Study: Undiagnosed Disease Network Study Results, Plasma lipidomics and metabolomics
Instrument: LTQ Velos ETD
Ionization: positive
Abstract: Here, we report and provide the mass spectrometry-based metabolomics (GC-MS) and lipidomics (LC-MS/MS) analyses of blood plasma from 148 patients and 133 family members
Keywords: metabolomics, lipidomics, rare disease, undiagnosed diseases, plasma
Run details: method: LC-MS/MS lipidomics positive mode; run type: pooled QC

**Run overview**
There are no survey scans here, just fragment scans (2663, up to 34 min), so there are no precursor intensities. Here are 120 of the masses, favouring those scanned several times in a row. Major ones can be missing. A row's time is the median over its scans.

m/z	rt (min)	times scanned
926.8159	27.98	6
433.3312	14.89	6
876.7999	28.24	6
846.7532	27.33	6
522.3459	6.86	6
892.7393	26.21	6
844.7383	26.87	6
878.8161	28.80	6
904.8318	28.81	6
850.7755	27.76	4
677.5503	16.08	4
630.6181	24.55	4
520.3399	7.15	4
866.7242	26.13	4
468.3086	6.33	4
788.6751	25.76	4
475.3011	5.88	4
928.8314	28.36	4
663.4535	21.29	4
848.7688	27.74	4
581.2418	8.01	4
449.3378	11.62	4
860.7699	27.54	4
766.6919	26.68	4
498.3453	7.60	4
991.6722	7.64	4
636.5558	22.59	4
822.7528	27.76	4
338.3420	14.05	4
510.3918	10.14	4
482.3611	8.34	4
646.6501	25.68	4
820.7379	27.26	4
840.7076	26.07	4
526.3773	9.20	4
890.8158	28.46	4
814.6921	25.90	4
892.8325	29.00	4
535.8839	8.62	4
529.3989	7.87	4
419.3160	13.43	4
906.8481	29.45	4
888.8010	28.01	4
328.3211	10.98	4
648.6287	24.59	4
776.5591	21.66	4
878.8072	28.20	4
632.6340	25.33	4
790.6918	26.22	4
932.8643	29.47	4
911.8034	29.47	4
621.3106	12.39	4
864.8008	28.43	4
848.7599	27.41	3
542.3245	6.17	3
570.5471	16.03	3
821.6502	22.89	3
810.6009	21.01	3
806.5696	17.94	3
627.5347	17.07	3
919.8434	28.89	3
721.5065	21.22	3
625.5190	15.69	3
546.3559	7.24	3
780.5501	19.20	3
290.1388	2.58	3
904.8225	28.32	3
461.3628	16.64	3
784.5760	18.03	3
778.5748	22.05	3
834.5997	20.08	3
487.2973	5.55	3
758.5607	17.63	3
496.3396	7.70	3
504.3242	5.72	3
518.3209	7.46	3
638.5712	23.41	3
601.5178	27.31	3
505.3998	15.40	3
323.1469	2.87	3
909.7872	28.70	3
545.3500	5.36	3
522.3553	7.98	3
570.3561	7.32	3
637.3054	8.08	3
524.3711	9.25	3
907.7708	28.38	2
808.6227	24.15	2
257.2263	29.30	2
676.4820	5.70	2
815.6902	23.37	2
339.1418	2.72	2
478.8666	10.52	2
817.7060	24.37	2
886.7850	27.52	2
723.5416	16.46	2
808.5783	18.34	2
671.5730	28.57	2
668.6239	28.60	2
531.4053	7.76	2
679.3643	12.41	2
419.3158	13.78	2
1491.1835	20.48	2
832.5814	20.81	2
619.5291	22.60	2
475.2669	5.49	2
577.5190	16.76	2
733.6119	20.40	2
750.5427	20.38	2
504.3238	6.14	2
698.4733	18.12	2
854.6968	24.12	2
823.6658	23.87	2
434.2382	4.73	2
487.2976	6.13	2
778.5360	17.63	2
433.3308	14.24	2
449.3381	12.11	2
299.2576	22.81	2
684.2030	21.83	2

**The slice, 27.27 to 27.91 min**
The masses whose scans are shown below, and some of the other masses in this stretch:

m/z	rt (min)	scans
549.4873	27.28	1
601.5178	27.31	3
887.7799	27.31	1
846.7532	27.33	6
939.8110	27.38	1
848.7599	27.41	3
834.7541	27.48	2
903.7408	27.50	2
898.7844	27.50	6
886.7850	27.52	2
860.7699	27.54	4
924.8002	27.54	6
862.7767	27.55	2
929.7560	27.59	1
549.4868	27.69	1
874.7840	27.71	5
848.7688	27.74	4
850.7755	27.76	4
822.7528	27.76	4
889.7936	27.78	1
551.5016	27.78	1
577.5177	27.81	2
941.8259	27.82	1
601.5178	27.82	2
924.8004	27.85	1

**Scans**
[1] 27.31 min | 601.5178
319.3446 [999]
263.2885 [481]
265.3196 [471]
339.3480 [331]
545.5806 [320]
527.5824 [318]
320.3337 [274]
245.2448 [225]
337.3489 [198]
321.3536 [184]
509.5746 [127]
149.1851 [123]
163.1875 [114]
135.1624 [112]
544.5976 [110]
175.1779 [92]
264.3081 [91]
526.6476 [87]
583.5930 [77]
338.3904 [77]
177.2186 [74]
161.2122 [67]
Tentative composition C39H69O4+. A better scan would help confirm this.

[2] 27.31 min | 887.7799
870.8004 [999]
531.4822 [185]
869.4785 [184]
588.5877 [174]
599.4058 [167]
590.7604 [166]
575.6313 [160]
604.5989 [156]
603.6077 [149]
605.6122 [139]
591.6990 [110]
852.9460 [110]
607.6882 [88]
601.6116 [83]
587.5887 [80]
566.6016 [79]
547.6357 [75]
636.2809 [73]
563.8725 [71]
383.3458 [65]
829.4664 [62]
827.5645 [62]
Tentative composition C55H103N2O6+. This ion alone may not settle the call.

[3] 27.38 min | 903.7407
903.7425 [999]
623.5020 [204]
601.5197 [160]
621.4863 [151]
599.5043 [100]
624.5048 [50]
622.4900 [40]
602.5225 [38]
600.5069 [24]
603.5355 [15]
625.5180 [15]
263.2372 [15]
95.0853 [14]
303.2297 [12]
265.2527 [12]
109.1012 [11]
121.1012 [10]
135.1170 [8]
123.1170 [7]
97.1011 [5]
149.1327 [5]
Likely formula C57H100O6 ([M+Na]+, ion C57H100NaO6+). Confidence 0.91.
Peak formulas, by exact mass:
m/z 95.0853 C7H11+
m/z 109.1012 C8H13+
m/z 121.1012 C9H13+
m/z 135.1170 C10H15+
m/z 263.2372 C18H31O+
m/z 265.2527 C18H33O+
m/z 303.2297 C18H32NaO2+
m/z 599.5043 C39H67O4+
m/z 601.5197 C39H69O4+
m/z 603.5355 C39H71O4+
m/z 903.7425 C57H100NaO6+ (precursor)

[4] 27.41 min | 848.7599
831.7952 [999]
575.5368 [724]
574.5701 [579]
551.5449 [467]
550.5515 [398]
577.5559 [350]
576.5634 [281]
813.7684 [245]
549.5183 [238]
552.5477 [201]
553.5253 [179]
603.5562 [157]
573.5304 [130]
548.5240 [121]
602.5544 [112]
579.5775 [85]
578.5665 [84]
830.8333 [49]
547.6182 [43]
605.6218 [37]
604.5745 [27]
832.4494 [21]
Tentative composition C53H100NO6+. What was isolated is the M+2 isotope of that ion.

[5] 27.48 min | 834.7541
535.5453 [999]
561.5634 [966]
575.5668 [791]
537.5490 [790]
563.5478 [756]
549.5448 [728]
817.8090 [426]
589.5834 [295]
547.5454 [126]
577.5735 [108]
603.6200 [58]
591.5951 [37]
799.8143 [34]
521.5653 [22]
Tentative composition C52H100NO6+.

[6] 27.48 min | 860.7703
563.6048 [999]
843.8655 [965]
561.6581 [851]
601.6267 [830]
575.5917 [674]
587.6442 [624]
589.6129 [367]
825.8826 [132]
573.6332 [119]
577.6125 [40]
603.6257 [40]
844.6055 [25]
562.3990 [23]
Tentative composition C54H102NO6+. A better scan would help confirm this.

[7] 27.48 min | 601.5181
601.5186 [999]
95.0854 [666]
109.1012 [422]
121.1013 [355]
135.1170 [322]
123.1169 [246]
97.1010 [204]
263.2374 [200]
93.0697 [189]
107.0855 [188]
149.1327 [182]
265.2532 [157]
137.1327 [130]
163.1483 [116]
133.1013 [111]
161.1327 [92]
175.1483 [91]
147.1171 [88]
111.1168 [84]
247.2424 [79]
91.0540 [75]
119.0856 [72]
Tentative composition C39H69O4+. Confidence 0.85.
Peak formulas, by exact mass:
m/z 91.0540 C7H7+
m/z 93.0697 C7H9+
m/z 95.0854 C7H11+
m/z 97.1010 C7H13+
m/z 107.0855 C8H11+
m/z 109.1012 C8H13+
m/z 111.1168 C8H15+
m/z 119.0856 C9H11+
m/z 121.1013 C9H13+
m/z 123.1169 C9H15+
m/z 133.1013 C10H13+
m/z 135.1170 C10H15+
m/z 137.1327 C10H17+
m/z 147.1171 C11H15+
m/z 149.1327 C11H17+
m/z 161.1327 C12H17+
m/z 163.1483 C12H19+
m/z 175.1483 C13H19+
m/z 247.2424 C18H31+
m/z 263.2374 C18H31O+
m/z 265.2532 C18H33O+
m/z 601.5186 C39H69O4+ (precursor)

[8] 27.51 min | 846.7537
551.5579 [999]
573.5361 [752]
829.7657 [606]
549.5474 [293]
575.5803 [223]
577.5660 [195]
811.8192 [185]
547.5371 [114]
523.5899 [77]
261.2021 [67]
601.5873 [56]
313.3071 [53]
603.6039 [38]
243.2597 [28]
Tentative composition C53H100NO6+.

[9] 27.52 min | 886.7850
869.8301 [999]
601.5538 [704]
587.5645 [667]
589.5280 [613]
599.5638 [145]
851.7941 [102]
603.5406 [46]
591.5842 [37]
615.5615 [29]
Composition C56H104NO6+; not identified further. A better scan would help confirm this. Confidence 0.98.
Peak formulas, by exact mass:
m/z 587.5645 C39H73NO2+•
m/z 599.5638 C40H73NO2+•
m/z 601.5538 C40H73O3+

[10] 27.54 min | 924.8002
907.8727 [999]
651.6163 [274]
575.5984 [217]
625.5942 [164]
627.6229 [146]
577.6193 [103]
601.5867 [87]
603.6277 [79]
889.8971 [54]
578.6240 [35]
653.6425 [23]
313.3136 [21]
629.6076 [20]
Tentative composition C59H106NO6+. Some main peaks are unassigned, so the spectrum may be mixed.

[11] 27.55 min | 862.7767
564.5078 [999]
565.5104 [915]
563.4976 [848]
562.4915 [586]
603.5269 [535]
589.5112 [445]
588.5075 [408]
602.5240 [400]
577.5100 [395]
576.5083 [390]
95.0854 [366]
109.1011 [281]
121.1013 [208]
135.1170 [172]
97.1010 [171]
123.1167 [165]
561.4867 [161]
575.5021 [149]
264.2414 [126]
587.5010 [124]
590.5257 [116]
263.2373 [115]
Tentative composition C54H102NO6+. What was isolated is the M+2 isotope of that ion.

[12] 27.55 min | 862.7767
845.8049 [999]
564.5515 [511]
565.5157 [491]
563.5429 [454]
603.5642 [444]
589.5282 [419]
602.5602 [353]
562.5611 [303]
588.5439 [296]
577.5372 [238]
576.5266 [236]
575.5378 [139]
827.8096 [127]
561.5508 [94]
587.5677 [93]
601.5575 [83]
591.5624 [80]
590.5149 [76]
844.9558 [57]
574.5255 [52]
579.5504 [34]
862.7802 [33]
Composition C54H102NO6+; not identified further. What was isolated is the M+2 isotope of that ion.

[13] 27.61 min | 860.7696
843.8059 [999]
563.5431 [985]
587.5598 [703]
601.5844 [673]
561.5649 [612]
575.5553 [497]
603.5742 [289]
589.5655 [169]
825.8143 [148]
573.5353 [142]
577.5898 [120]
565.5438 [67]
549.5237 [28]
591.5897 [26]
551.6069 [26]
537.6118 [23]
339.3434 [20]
Tentative composition C54H102NO6+.

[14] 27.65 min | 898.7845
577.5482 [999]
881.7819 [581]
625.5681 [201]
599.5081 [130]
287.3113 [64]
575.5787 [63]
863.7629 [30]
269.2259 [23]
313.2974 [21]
This mass peaks at the same time as that of scan 3, and the two masses fit one molecule, C57H100O6, as [M+Na]+ there and [M+NH4]+ here. That would make the ion C57H104NO6+.

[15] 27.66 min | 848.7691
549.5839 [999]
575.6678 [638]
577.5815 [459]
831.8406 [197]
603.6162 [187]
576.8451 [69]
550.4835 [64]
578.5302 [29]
Tentative composition C53H102NO6+. Confidence 0.81.
Peak formulas, by exact mass:
m/z 550.4835 C34H64NO4+

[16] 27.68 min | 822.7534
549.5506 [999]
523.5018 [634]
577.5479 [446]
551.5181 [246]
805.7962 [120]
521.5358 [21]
Tentative composition C51H100NO6+. A better scan would help confirm this.

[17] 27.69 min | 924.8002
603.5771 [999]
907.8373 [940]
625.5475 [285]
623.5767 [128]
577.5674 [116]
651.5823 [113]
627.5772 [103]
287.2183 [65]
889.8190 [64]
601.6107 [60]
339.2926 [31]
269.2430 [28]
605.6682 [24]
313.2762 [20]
Tentative composition C59H106NO6+.

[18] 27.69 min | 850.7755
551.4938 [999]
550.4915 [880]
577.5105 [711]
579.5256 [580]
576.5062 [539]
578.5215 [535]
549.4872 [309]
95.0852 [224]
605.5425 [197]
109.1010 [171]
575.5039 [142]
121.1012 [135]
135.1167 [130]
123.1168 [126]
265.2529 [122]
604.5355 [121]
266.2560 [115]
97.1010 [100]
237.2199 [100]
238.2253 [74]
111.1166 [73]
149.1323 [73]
Composition C53H102NO6+; not identified further. What was isolated is the M+2 isotope of that ion.

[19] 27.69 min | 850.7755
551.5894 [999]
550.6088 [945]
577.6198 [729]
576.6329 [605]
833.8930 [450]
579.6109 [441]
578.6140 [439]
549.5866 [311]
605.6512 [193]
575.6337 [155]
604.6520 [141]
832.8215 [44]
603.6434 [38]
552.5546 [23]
Tentative composition C53H102NO6+. What was isolated is the M+2 isotope of that ion.

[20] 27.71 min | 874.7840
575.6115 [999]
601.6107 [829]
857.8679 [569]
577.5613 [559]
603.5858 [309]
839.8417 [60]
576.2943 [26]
Tentative composition C55H104NO6+.

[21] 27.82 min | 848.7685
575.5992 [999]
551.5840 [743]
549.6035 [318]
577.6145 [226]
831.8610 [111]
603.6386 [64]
Composition C53H102NO6+; not identified further. A better scan would help confirm this. Confidence 0.97.

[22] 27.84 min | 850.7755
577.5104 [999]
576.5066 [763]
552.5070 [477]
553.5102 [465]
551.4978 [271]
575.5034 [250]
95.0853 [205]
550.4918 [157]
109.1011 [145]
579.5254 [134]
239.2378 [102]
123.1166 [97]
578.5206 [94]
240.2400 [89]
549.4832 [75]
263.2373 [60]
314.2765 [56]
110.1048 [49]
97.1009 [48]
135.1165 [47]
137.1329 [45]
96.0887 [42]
Composition C53H102NO6+; not identified further. What was isolated is the M+2 isotope of that ion.

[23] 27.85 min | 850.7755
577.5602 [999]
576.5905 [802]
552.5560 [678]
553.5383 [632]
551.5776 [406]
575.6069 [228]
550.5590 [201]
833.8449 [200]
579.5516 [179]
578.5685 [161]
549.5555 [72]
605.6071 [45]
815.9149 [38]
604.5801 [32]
Tentative composition C53H102NO6+. What was isolated is the M+2 isotope of that ion.

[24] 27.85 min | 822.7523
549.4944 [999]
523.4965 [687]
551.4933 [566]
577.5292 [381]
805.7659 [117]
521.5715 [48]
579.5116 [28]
Composition C51H100NO6+; not identified further.

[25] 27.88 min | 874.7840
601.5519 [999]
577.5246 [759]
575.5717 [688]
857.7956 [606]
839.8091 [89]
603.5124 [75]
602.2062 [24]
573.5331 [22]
Composition C55H104NO6+; not identified further. A better scan would help confirm this.

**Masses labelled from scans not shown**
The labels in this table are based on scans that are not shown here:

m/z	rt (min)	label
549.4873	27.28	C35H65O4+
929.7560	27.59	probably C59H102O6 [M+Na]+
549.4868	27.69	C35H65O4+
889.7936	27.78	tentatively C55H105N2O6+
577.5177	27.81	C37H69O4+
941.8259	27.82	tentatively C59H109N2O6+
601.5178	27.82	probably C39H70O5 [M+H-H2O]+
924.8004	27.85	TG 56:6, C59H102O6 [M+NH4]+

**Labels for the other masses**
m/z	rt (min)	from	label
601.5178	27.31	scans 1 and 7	tentatively C39H69O4+
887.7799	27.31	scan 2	tentatively C55H103N2O6+
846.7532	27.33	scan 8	tentatively C53H100NO6+
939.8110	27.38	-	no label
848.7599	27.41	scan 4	perhaps an isotope peak of C53H100NO6+
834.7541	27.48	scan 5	tentatively C52H100NO6+
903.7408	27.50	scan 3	probably C57H100O6 [M+Na]+
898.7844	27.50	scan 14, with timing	probably [M+NH4]+ of the molecule that gives 903.7408 (C57H100O6)
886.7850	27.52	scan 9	probably C56H104NO6+
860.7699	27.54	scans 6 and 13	tentatively C54H102NO6+
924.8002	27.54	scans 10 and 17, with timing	probably [M+NH4]+ of the molecule that gives 929.7560 (C59H102O6)
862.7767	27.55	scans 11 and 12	perhaps an isotope peak of C54H102NO6+
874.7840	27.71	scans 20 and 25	tentatively C55H104NO6+
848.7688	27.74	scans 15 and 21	tentatively C53H102NO6+
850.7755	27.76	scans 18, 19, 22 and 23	perhaps an isotope peak of C53H102NO6+
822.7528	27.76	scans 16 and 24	tentatively C51H100NO6+
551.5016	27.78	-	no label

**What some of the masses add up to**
- At 27.50 min, 2 masses probably come from one molecule, C57H100O6: 903.7408 [M+Na]+ and 898.7844 [M+NH4]+.
- At 27.59 min, 2 masses probably come from one molecule, C59H102O6: 929.7560 [M+Na]+ and 924.8002 [M+NH4]+.